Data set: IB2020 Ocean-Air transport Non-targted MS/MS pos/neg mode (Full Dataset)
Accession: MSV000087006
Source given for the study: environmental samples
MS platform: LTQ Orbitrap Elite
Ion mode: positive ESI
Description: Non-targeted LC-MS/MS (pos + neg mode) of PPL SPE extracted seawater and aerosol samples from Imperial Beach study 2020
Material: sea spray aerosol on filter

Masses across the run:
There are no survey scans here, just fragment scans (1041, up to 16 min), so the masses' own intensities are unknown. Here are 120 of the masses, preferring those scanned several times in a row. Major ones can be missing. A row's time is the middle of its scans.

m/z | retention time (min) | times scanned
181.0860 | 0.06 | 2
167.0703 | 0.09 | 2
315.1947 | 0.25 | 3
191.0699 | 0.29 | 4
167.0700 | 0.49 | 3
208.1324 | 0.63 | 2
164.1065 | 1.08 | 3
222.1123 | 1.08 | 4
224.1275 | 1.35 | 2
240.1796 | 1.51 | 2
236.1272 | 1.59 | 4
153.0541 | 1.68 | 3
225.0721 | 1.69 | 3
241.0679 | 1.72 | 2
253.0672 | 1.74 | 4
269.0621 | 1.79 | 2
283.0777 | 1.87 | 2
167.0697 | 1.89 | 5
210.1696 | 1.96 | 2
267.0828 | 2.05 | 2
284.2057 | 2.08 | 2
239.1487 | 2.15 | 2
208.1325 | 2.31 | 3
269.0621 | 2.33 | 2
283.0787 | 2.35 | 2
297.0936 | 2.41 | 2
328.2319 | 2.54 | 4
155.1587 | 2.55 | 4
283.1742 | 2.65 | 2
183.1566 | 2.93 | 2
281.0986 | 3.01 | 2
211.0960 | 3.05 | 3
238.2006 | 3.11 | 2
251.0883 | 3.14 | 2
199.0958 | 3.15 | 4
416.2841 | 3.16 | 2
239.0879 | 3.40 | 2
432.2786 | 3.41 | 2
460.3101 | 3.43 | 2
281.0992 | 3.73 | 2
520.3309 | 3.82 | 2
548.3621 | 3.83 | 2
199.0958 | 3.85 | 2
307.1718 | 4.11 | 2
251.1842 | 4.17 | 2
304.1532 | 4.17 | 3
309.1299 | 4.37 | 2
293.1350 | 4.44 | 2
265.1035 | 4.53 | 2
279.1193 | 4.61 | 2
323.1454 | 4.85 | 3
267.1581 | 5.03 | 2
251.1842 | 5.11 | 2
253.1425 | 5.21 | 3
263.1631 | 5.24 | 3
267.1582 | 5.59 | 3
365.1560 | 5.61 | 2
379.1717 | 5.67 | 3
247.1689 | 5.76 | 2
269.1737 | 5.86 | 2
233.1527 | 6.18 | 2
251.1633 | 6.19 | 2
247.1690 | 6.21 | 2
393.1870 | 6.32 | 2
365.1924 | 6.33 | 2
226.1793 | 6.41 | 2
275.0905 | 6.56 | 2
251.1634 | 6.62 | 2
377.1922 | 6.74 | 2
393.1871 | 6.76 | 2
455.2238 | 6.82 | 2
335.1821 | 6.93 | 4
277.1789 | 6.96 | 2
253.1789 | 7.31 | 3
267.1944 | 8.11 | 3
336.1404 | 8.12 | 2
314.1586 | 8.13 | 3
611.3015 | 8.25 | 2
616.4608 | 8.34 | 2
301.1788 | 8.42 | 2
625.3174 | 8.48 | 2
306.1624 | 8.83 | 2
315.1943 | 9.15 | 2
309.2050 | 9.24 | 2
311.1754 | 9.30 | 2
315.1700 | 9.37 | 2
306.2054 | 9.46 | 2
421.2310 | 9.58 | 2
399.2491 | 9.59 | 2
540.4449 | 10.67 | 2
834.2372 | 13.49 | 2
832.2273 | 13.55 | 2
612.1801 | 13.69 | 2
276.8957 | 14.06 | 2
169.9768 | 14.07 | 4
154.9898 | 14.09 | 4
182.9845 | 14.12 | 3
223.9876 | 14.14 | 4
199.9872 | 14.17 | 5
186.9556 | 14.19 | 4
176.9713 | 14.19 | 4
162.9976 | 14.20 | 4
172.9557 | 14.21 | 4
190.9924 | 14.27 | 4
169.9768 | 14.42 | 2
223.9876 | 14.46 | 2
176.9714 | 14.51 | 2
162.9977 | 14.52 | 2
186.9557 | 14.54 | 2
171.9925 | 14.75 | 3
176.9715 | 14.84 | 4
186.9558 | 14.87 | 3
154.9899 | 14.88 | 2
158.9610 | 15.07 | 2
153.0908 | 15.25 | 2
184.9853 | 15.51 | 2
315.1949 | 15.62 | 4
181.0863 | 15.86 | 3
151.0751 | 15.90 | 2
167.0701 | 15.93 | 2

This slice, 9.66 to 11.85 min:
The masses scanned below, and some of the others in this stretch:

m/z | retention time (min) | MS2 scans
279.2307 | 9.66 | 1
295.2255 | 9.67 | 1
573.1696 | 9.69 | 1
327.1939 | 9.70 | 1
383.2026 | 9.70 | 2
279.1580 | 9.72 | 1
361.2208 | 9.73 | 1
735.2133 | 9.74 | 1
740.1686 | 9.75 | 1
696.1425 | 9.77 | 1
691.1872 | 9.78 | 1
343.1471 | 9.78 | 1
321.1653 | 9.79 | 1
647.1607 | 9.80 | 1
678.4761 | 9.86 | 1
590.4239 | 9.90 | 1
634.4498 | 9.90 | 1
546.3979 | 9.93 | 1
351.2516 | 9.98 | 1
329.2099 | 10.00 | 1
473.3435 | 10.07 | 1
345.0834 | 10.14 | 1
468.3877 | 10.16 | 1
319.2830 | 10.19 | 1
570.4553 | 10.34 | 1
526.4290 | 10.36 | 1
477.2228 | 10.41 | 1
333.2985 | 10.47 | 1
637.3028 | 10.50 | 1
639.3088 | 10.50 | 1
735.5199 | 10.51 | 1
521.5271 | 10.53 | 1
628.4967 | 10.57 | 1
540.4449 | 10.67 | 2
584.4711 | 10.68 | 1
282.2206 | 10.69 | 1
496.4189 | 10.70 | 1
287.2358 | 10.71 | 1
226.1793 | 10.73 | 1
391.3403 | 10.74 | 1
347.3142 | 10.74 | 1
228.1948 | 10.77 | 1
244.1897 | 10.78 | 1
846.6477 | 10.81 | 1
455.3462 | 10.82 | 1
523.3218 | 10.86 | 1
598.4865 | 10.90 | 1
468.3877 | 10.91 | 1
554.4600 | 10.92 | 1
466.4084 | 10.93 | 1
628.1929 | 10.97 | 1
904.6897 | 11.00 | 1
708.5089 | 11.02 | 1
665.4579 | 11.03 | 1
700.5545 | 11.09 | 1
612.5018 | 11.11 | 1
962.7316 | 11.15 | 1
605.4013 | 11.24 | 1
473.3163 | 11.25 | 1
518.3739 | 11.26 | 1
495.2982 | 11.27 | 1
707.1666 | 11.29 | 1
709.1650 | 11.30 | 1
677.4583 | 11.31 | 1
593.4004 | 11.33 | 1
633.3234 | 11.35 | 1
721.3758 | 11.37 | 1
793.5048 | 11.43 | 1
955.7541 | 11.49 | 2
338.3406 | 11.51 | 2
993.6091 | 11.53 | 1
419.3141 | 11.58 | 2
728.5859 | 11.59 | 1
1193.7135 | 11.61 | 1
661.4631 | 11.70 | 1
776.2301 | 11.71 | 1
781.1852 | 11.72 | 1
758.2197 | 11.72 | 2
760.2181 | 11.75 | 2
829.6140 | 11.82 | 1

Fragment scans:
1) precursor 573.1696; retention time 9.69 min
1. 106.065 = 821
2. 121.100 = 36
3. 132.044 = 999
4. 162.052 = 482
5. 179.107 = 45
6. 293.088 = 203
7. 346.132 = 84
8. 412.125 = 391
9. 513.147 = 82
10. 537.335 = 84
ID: [M+H]+ of C29H22F6N4O2; best candidate, uncertain: O=C(Nc1ccc(Cc2ccc(NC(=O)Nc3ccccc3C(F)(F)F)cc2)cc1)Nc1ccccc1C(F)(F)F. Confidence 0.55.
Peak assignments: 106.065 C7H8N+ | 132.044 C8H6NO+ | 162.052 C7H7F3N+ | 179.107 C11H15O2+ | 412.125 C22H17F3N3O2+ | 513.147 C27H19F6N4+ loss of C2H4O2
Structure candidates for C29H22F6N4O2 [M+H]+, most likely first: O=C(Nc1ccc(Cc2ccc(NC(=O)Nc3ccccc3C(F)(F)F)cc2)cc1)Nc1ccccc1C(F)(F)F, p=55% | O=C(Nc1ccc(Cc2ccc(NC(=O)Nc3cccc(C(F)(F)F)c3)cc2)cc1)Nc1cccc(C(F)(F)F)c1, p=11% | something else, p=34%

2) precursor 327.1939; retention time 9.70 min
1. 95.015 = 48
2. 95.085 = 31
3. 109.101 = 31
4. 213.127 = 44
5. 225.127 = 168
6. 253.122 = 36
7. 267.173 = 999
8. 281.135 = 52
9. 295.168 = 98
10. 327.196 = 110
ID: Ion formula C21H27O3+; adduct and structure open. Confidence 1.00.
Peak assignments: 213.127 C15H17O+ | 225.127 C16H17O+ | 267.173 C19H23O+ loss of C2H4O2 | 295.168 C20H23O2+ loss of CH4O | 327.196 C21H27O3+ precursor

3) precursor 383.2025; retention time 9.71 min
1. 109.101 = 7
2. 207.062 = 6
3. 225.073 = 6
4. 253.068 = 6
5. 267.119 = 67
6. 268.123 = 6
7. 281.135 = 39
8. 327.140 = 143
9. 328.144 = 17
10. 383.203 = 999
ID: [M+Na]+ of C18H32O7, probably Tributyl citrate, CCCCOC(=O)CC(O)(CC(=O)OCCCC)C(=O)OCCCC. Confidence 0.86.
Peak assignments: 109.101 C8H13+ | 207.062 C9H12NaO4+ | 253.068 C10H14NaO6+ | 267.119 C12H20NaO5+ | 281.135 C13H22NaO5+ | 327.140 C14H24NaO7+ loss of C4H8 | 383.203 C18H32NaO7+ precursor
Structure candidates for C18H32O7 [M+Na]+, most likely first: Tributyl citrate, CCCCOC(=O)CC(O)(CC(=O)OCCCC)C(=O)OCCCC, p=86% | tris(2-methylpropyl) 2-hydroxypropane-1,2,3-tricarboxylate, CC(C)COC(=O)CC(O)(CC(=O)OCC(C)C)C(=O)OCC(C)C, p=6% | something else, p=8%

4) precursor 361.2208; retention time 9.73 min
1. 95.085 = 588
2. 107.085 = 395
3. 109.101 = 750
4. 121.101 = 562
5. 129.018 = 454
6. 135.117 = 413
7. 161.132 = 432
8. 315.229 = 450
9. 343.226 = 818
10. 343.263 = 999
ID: Comes out with scan 3, and the two masses fit one molecule, C18H32O7, as [M+Na]+ there and [M+H]+ here. So this ion is probably C18H33O7+.
Peak assignments: 95.085 C7H11+ | 107.085 C8H11+ | 109.101 C8H13+ | 121.101 C9H13+ | 129.018 C5H5O4+ | 135.117 C10H15+ | 161.132 C12H17+

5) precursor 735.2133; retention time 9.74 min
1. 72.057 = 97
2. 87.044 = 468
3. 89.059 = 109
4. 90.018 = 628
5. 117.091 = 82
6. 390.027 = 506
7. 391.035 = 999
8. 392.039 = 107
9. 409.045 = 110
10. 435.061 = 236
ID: Low-mass fragments fit 117.091 C6H13O2+, 89.059 C4H9O2+, 87.044 C4H7O2+.

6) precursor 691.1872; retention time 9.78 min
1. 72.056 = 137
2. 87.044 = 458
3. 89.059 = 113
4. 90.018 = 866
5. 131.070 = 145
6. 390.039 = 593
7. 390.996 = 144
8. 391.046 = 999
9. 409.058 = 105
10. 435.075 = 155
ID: Low-mass fragments fit 131.070 C6H11O3+, 89.059 C4H9O2+, 87.044 C4H7O2+.

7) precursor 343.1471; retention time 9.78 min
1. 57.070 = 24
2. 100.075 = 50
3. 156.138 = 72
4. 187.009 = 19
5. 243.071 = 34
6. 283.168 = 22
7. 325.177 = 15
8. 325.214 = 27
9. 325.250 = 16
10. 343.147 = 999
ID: Low-mass fragments fit 156.138 C9H18NO+, 100.075 C5H10NO+, 57.070 C4H9+.

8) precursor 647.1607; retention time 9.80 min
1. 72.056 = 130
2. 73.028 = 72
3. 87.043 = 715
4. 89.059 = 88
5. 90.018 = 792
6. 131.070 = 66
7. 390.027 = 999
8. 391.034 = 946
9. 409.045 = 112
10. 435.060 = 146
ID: Low-mass fragments fit 131.070 C6H11O3+, 89.059 C4H9O2+, 87.043 C4H7O2+, 73.028 C3H5O2+.

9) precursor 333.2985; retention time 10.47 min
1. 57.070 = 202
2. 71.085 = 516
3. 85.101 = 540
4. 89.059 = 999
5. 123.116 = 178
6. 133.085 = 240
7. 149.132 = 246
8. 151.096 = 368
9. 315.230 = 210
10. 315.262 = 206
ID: Likely formula C19H40O4 ([M+H]+, ion C19H41O4+). Confidence 0.98.
Peak assignments: 57.070 C4H9+ | 71.085 C5H11+ | 85.101 C6H13+ | 123.116 C9H15+ | 149.132 C11H17+ | 151.096 C6H15O4+
Structure candidates for C19H40O4 [M+H]+, most likely first: 2-[2-(2-tridecoxyethoxy)ethoxy]ethanol, CCCCCCCCCCCCCOCCOCCOCCO, p=44% | something else, p=56%

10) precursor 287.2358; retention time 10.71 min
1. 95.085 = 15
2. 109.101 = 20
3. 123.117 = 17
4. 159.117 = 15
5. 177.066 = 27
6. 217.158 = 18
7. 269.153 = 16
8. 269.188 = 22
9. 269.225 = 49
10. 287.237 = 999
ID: Ion formula C20H31O+; adduct and structure open. Confidence 1.00.
Peak assignments: 95.085 C7H11+ | 109.101 C8H13+ | 123.117 C9H15+ | 159.117 C12H15+ | 217.158 C15H21O+ loss of C5H10 | 269.225 C20H29+ loss of H2O | 287.237 C20H31O+ precursor
Structure candidates for C20H30O [M+H]+, most likely first: C=CC1(C)CC=C2C(CCC3C(C)(C=O)CCCC23C)C1, p=7% | C=CC(C)=CCC1C(=C)CCC2C(C)(C=O)CCCC12C, p=5% | something else, p=88%

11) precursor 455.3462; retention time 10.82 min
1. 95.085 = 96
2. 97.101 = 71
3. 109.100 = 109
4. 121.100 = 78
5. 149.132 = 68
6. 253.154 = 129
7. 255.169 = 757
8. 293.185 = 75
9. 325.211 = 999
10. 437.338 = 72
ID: Best ion formula, uncertain: C25H47N2O5+. Confidence 0.82.
Peak assignments: 95.085 C7H11+ | 97.101 C7H13+ | 109.100 C8H13+ | 121.100 C9H13+ | 149.132 C11H17+ | 253.154 C13H21N2O3+ | 255.169 C13H23N2O3+ | 325.211 C17H29N2O4+

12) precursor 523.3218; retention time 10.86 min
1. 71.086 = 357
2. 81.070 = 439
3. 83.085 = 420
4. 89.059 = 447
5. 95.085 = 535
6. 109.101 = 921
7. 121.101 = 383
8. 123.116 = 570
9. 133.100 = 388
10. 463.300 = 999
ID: Likely formula C27H48O8 ([M+Na]+, ion C27H48NaO8+). This scan alone may not settle the call. Confidence 0.91.
Peak assignments: 71.086 C5H11+ | 81.070 C6H9+ | 83.085 C6H11+ | 95.085 C7H11+ | 109.101 C8H13+ | 121.101 C9H13+ | 123.116 C9H15+ | 133.100 C10H13+ | 463.300 C25H44NaO6+ loss of C2H4O2
Structure candidates for C27H48O8 [M+Na]+, most likely first: 2,3-diacetyloxypropyl 12-acetyloxyoctadecanoate, CCCCCCC(CCCCCCCCCCC(=O)OCC(COC(C)=O)OC(C)=O)OC(C)=O, p=25% | CCCCCCCC(CCCCCCCCCC(=O)OCC(COC(C)=O)OC(C)=O)OC(C)=O, p=7% | 1,3-diacetyloxypropan-2-yl 10-acetyloxyoctadecanoate, CCCCCCCCC(CCCCCCCCC(=O)OC(COC(C)=O)COC(C)=O)OC(C)=O, p=5% | 1,3-diacetyloxypropan-2-yl 9-acetyloxyoctadecanoate, CCCCCCCCCC(CCCCCCCC(=O)OC(COC(C)=O)COC(C)=O)OC(C)=O, p=3% | something else, p=60%

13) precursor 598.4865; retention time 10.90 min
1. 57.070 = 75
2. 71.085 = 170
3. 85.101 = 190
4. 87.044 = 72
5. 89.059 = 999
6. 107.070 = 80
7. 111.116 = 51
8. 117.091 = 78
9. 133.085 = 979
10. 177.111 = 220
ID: [M+NH4]+ of C31H64O9; a weak lead is CCCCCCCCCCCCCCCOCCOCCOCCOCCOCCOCCOCCOCCO or something close to it. Confidence 0.66.
Peak assignments: 57.070 C4H9+ | 71.085 C5H11+ | 85.101 C6H13+ | 87.044 C4H7O2+ | 107.070 C4H11O3+ | 111.116 C8H15+ | 117.091 C6H13O2+

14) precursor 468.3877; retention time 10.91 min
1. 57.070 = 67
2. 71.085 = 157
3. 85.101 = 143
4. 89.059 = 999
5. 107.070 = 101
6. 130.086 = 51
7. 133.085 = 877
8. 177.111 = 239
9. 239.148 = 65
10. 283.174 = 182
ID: Likely formula C24H50O7 ([M+NH4]+, ion C24H54NO7+). Confidence 0.82.
Peak assignments: 57.070 C4H9+ | 71.085 C5H11+ | 85.101 C6H13+ | 107.070 C4H11O3+ | 239.148 C10H23O6+ | 283.174 C12H27O7+
Structure candidates for C24H50O7 [M+NH4]+, most likely first: Hexaethylene glycol monododecyl ether, CCCCCCCCCCCCOCCOCCOCCOCCOCCOCCO, p=38% | CCCCCCCCCCC(C)OCCOCCOCCOCCOCCOCCO (in silico), p=5% | something else, p=57%

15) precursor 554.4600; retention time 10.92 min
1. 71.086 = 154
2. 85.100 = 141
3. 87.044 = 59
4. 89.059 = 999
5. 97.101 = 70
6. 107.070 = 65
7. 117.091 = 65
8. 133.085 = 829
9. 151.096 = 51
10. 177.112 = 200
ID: [M+NH4]+ of C29H60O8; a weak lead is CCCCCCCCCCCCCCCOCCOCCOCCOCCOCCOCCOCCO or something close to it. Confidence 0.62.
Peak assignments: 71.086 C5H11+ | 85.100 C6H13+ | 87.044 C4H7O2+ | 97.101 C7H13+ | 107.070 C4H11O3+ | 117.091 C6H13O2+ | 151.096 C6H15O4+

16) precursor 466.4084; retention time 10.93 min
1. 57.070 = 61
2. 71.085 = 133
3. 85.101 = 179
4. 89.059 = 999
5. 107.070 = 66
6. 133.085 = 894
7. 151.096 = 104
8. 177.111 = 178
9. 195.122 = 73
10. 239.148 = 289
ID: [M+NH4]+ of C25H52O6; a weak lead is CCCCCCCCCCCCCCCOCCOCCOCCOCCOCCO or something close to it. Confidence 0.52.
Peak assignments: 57.070 C4H9+ | 71.085 C5H11+ | 85.101 C6H13+ | 107.070 C4H11O3+ | 151.096 C6H15O4+ | 195.122 C8H19O5+ | 239.148 C10H23O6+

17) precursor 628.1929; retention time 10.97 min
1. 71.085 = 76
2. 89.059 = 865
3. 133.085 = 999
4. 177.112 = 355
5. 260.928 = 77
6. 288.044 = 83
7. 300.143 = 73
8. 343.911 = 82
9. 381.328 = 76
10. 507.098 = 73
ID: Low-mass fragments fit 133.085 C6H13O3+, 89.059 C4H9O2+, 71.085 C5H11+. Commonly read as 133.085 (polyethylene glycol unit), 89.059 (polyethylene glycol unit), though other structures fit.

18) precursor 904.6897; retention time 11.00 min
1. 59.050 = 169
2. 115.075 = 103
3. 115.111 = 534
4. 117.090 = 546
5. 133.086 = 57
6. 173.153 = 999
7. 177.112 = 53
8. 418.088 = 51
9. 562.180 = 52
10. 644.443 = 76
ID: Best ion formula, uncertain: C46H98NO15+. Confidence 0.61.
Peak assignments: 59.050 C3H7O+ | 115.075 C6H11O2+ | 115.111 C7H15O+ | 117.090 C6H13O2+ | 133.086 C6H13O3+ | 173.153 C10H21O2+ | 177.112 C8H17O4+
Structure candidates for C46H94O15 [M+NH4]+, most likely first: CCCCOCC(C)OCC(C)OCC(C)OCC(C)OCC(C)OCC(C)OCC(C)OCC(C)OCC(C)OCC(C)OCC(C)OCC(C)OCC(C)OCC(C)O, p=38% | CCCCOC(C)COC(C)COC(C)COC(C)COC(C)COC(C)COC(C)COC(C)COC(C)COC(C)COC(C)COC(C)COC(C)COC(C)CO, p=11% | something else, p=51%

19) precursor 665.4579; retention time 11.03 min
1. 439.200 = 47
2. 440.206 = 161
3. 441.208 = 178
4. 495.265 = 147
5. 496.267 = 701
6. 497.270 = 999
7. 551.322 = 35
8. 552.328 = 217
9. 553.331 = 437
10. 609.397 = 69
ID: Best ion formula, uncertain: C42H64O4P+. What was isolated is the M+2 isotope of that ion.

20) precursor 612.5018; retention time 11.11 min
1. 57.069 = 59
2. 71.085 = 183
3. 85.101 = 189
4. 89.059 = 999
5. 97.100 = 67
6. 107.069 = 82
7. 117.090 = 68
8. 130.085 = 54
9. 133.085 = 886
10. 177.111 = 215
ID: [M+NH4]+ of C32H66O9; a weak lead is CCCCCCCCCCCCCCCCOCCOCCOCCOCCOCCOCCOCCOCCO or something close to it. Confidence 0.70. Class: Organooxygen compounds.
Peak assignments: 57.069 C4H9+ | 71.085 C5H11+ | 85.101 C6H13+ | 97.100 C7H13+ | 107.069 C4H11O3+ | 117.090 C6H13O2+

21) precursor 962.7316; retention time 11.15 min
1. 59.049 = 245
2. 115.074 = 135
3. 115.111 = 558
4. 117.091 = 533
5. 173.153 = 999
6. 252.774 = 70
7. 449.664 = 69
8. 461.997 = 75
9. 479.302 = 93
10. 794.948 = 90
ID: Low-mass fragments fit 173.153 C10H21O2+, 117.091 C6H13O2+, 115.111 C7H15O+, 115.074 C6H11O2+, 59.049 C3H7O+.

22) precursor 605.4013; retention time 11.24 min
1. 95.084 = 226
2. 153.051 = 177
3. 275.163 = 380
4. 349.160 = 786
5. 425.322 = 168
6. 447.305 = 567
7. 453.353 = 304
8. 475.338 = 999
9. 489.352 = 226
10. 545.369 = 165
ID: Likely formula C33H58O8 ([M+Na]+, ion C33H58NaO8+). This scan alone may not settle the call. Confidence 0.72.
Peak assignments: 95.084 C7H11+ | 275.163 C17H23O3+ | 349.160 C17H26NaO6+ | 425.322 C23H46NaO5+ | 447.305 C25H44NaO5+ | 453.353 C25H50NaO5+ | 489.352 C28H50NaO5+

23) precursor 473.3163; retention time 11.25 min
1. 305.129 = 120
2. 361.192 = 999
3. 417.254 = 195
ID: Best ion formula, uncertain: C29H46O3P+. Confidence 0.72.
Peak assignments: 305.129 C17H22O3P+ | 361.192 C21H30O3P+ | 417.254 C25H38O3P+ loss of C4H8

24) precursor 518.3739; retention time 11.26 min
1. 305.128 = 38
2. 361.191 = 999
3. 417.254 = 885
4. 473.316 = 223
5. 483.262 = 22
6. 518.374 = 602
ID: Losses from the precursor: C2H7N to 473.316. Formula candidates: C31H53NO3P+, score 0.22.

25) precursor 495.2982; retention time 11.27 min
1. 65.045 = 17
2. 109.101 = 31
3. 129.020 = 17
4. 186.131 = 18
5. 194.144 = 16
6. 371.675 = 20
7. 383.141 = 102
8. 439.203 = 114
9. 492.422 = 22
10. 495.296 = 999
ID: Best ion formula, uncertain: C29H45NaO3P+. Another ion of the same compound would help confirm this.

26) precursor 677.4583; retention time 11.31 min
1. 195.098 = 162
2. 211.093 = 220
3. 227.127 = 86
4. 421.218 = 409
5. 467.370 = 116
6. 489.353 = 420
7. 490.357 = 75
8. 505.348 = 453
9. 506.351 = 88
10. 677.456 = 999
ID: Best ion formula, uncertain: C37H66NaO9+.
Peak assignments: 195.098 C9H16NaO3+ | 211.093 C9H16NaO4+ | 227.127 C12H19O4+ | 421.218 C21H34NaO7+ | 467.370 C28H51O5+ | 489.353 C28H50NaO5+ | 505.348 C28H50NaO6+ | 677.456 C37H66NaO9+ precursor

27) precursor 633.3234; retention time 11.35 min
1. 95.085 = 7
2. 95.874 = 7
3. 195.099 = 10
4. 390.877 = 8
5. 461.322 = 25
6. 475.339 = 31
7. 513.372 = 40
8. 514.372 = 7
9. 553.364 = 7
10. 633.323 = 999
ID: Low-mass fragments fit 95.085 C7H11+.

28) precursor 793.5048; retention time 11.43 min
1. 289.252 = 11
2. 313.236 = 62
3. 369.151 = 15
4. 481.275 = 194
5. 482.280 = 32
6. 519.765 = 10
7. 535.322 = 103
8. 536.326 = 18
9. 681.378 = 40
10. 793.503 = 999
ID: Best ion formula, uncertain: C42H74NaO12+. Confidence 0.58.
Peak assignments: 289.252 C20H33O+ | 313.236 C18H33O4+ | 369.151 C16H26NaO8+ | 481.275 C24H42NaO8+ | 535.322 C28H48NaO8+ | 681.378 C34H58NaO12+ | 793.503 C42H74NaO12+ precursor
Structure candidates for C42H74O12 [M+Na]+, most likely first: CCCCC(CC)COC(=O)CCCCC(=O)OCC(C)COC(=O)CCCCC(=O)OCC(C)COC(=O)CCCCC(=O)OCC(CC)CCCC (in silico), p=11% | something else, p=89%

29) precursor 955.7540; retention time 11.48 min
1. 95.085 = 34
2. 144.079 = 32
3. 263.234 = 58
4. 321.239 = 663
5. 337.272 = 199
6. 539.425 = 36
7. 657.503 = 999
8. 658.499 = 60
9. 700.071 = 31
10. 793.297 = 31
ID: Best ion formula, uncertain: C57H104NaO9+.
Peak assignments: 263.234 C16H32NaO+ | 321.239 C18H34NaO3+ | 337.272 C21H37O3+ | 657.503 C39H70NaO6+

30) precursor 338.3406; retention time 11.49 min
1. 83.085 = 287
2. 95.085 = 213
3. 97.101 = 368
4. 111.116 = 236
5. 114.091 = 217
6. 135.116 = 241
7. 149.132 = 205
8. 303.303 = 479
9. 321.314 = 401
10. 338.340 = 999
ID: FA 22:1 amide, C22H43NO, [M+H]+ (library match).
Peak assignments: 83.085 C6H11+ | 95.085 C7H11+ | 97.101 C7H13+ | 111.116 C8H15+ | 114.091 C6H12NO+ | 135.116 C10H15+ | 149.132 C11H17+ | 303.303 C22H39+ loss of H2O + NH3 | 321.314 C22H41O+ loss of NH3 | 338.340 C22H44NO+ precursor

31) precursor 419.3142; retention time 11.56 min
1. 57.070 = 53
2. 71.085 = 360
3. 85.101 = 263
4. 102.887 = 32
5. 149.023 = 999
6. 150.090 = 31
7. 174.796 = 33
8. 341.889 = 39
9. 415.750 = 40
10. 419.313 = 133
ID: Formula candidates: C26H43O4+, score 0.80. Top candidate: [M+H]+ of C26H42O4. Assuming C26H43O4+: fragment formulas: 149.023 C8H5O3+, 85.101 C6H13+, 71.085 C5H11+, 57.070 C4H9+.

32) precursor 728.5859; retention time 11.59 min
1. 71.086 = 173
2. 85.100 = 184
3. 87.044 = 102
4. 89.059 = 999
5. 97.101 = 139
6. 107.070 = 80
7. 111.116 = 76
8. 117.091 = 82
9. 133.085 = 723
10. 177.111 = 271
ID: [M+NH4]+ of C38H78O11; a weak lead is CCCCCCCCCCCCCCCCCCOCCOCCOCCOCCOCCOCCOCCOCCOCCOCCO or something close to it. Confidence 0.65.
Peak assignments: 71.086 C5H11+ | 85.100 C6H13+ | 87.044 C4H7O2+ | 97.101 C7H13+ | 107.070 C4H11O3+ | 111.116 C8H15+ | 117.091 C6H13O2+

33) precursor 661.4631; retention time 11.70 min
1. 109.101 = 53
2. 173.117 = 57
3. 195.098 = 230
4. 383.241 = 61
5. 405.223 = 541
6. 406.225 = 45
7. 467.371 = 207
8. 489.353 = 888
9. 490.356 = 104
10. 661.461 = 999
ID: Best ion formula, uncertain: C37H66NaO8+.
Peak assignments: 109.101 C8H13+ | 173.117 C9H17O3+ | 195.098 C9H16NaO3+ | 383.241 C21H35O6+ | 405.223 C21H34NaO6+ | 467.371 C28H51O5+ | 489.353 C28H50NaO5+ | 661.461 C37H66NaO8+ precursor

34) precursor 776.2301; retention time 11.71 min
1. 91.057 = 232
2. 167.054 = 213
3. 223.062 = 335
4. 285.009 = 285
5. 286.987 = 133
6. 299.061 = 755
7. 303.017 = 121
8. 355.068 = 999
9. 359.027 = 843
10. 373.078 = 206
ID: Likely siloxane background ion. Confidence 0.95.

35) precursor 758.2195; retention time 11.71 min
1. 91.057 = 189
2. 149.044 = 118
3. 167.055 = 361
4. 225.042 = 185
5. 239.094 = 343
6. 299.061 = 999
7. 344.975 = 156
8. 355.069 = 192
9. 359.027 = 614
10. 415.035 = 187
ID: Likely siloxane background ion. Confidence 0.95.

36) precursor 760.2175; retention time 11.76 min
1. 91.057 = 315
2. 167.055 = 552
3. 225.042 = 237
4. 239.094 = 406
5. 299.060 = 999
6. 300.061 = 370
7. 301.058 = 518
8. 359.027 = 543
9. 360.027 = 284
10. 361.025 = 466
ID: Likely siloxane background ion. Confidence 0.95.

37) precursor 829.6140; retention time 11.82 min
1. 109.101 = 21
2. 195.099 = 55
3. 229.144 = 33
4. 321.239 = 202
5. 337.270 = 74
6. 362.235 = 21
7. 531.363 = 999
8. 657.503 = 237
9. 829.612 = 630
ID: Best ion formula, uncertain: C48H86NaO9+.
Peak assignments: 195.099 C9H16NaO3+ | 321.239 C18H34NaO3+ | 337.270 C19H38NaO3+ | 531.363 C30H52NaO6+ | 657.503 C39H70NaO6+ | 829.612 C48H86NaO9+ precursor

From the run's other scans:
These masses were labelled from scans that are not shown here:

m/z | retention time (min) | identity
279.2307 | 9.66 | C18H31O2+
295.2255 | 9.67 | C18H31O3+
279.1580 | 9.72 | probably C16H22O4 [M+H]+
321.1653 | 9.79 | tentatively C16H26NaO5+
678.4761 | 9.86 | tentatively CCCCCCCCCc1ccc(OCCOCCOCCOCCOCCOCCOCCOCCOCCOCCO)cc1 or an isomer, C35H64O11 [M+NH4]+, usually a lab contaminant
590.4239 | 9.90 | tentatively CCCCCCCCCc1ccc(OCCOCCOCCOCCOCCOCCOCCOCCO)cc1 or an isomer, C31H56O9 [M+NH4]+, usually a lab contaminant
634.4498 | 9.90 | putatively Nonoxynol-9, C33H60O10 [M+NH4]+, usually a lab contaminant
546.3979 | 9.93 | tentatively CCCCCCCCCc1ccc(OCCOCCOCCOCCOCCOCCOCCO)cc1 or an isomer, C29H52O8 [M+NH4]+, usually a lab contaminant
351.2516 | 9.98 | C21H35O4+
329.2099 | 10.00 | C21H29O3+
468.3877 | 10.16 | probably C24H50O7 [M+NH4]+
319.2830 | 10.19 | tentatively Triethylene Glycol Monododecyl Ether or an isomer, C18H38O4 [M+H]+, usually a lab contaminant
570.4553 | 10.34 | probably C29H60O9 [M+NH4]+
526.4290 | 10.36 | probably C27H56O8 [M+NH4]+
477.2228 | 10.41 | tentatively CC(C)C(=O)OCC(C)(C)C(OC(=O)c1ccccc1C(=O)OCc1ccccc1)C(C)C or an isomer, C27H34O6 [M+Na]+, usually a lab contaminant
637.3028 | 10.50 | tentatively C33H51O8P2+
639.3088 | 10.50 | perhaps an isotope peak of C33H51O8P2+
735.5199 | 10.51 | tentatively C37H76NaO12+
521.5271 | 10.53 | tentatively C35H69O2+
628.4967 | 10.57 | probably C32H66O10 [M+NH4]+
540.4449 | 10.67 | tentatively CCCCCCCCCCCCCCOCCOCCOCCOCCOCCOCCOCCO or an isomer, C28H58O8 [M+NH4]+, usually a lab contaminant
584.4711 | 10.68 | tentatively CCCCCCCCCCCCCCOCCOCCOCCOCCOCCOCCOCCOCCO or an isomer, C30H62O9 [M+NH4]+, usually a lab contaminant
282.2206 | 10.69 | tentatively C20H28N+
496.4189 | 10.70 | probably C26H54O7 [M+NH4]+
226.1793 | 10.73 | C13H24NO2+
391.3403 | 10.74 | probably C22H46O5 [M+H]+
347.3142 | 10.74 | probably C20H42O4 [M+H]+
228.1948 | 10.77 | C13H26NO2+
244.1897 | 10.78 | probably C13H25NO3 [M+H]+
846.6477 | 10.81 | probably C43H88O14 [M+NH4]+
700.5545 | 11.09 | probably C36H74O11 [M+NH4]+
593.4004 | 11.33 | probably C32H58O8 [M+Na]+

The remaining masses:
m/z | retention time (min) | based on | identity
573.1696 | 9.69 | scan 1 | tentatively O=C(Nc1ccc(Cc2ccc(NC(=O)Nc3ccccc3C(F)(F)F)cc2)cc1)Nc1ccccc1C(F)(F)F, C29H22F6N4O2 [M+H]+
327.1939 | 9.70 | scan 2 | C21H27O3+
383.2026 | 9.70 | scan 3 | likely Tributyl citrate, C18H32O7 [M+Na]+, usually a lab contaminant
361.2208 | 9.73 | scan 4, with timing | probably [M+H]+ of the molecule that gives 383.2026 (likely Tributyl citrate), usually a lab contaminant
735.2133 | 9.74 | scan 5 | unassigned
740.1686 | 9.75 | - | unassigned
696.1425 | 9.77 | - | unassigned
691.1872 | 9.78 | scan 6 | unassigned
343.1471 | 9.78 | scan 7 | unassigned
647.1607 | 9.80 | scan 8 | unassigned
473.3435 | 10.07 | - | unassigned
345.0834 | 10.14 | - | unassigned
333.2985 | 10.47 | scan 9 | probably C19H40O4 [M+H]+
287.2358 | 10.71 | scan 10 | C20H31O+
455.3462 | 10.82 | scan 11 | tentatively C25H47N2O5+
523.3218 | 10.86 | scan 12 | probably C27H48O8 [M+Na]+
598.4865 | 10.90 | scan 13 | tentatively CCCCCCCCCCCCCCCOCCOCCOCCOCCOCCOCCOCCOCCO or an isomer, C31H64O9 [M+NH4]+, usually a lab contaminant
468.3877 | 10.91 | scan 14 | probably C24H50O7 [M+NH4]+
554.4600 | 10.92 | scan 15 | tentatively CCCCCCCCCCCCCCCOCCOCCOCCOCCOCCOCCOCCO or an isomer, C29H60O8 [M+NH4]+, usually a lab contaminant
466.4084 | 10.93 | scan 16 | tentatively CCCCCCCCCCCCCCCOCCOCCOCCOCCOCCO or an isomer, C25H52O6 [M+NH4]+, usually a lab contaminant
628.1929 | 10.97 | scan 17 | unassigned
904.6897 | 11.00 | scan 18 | tentatively C46H98NO15+
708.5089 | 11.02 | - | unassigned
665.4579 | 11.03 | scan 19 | perhaps an isotope peak of C42H64O4P+
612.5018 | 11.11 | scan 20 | tentatively CCCCCCCCCCCCCCCCOCCOCCOCCOCCOCCOCCOCCOCCO or an isomer, C32H66O9 [M+NH4]+, usually a lab contaminant
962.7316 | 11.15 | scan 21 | unassigned
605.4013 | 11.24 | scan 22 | probably C33H58O8 [M+Na]+
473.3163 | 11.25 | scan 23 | tentatively C29H46O3P+
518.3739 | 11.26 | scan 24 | unassigned
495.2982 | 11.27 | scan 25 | tentatively C29H45NaO3P+
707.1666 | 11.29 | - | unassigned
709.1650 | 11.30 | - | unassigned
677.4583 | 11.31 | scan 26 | tentatively C37H66NaO9+
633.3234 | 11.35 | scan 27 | unassigned
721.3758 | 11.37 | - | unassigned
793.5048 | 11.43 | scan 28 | tentatively C42H74NaO12+
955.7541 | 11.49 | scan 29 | tentatively C57H104NaO9+
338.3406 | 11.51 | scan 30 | putatively FA 22:1 amide, C22H43NO [M+H]+, usually a lab contaminant
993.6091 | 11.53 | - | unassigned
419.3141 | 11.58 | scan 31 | unassigned
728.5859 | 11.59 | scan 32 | tentatively CCCCCCCCCCCCCCCCCCOCCOCCOCCOCCOCCOCCOCCOCCOCCOCCO or an isomer, C38H78O11 [M+NH4]+, usually a lab contaminant
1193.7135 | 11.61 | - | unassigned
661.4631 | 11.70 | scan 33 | tentatively C37H66NaO8+
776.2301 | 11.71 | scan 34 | probably a siloxane background ion
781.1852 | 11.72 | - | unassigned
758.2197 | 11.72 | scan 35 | probably a siloxane background ion
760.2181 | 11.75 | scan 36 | probably a siloxane background ion
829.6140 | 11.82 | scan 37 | tentatively C48H86NaO9+

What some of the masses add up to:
- At 9.70 min, 2 masses probably come from one molecule, likely Tributyl citrate (C18H32O7), usually a lab contaminant: 383.2026 [M+Na]+ and 361.2208 [M+H]+.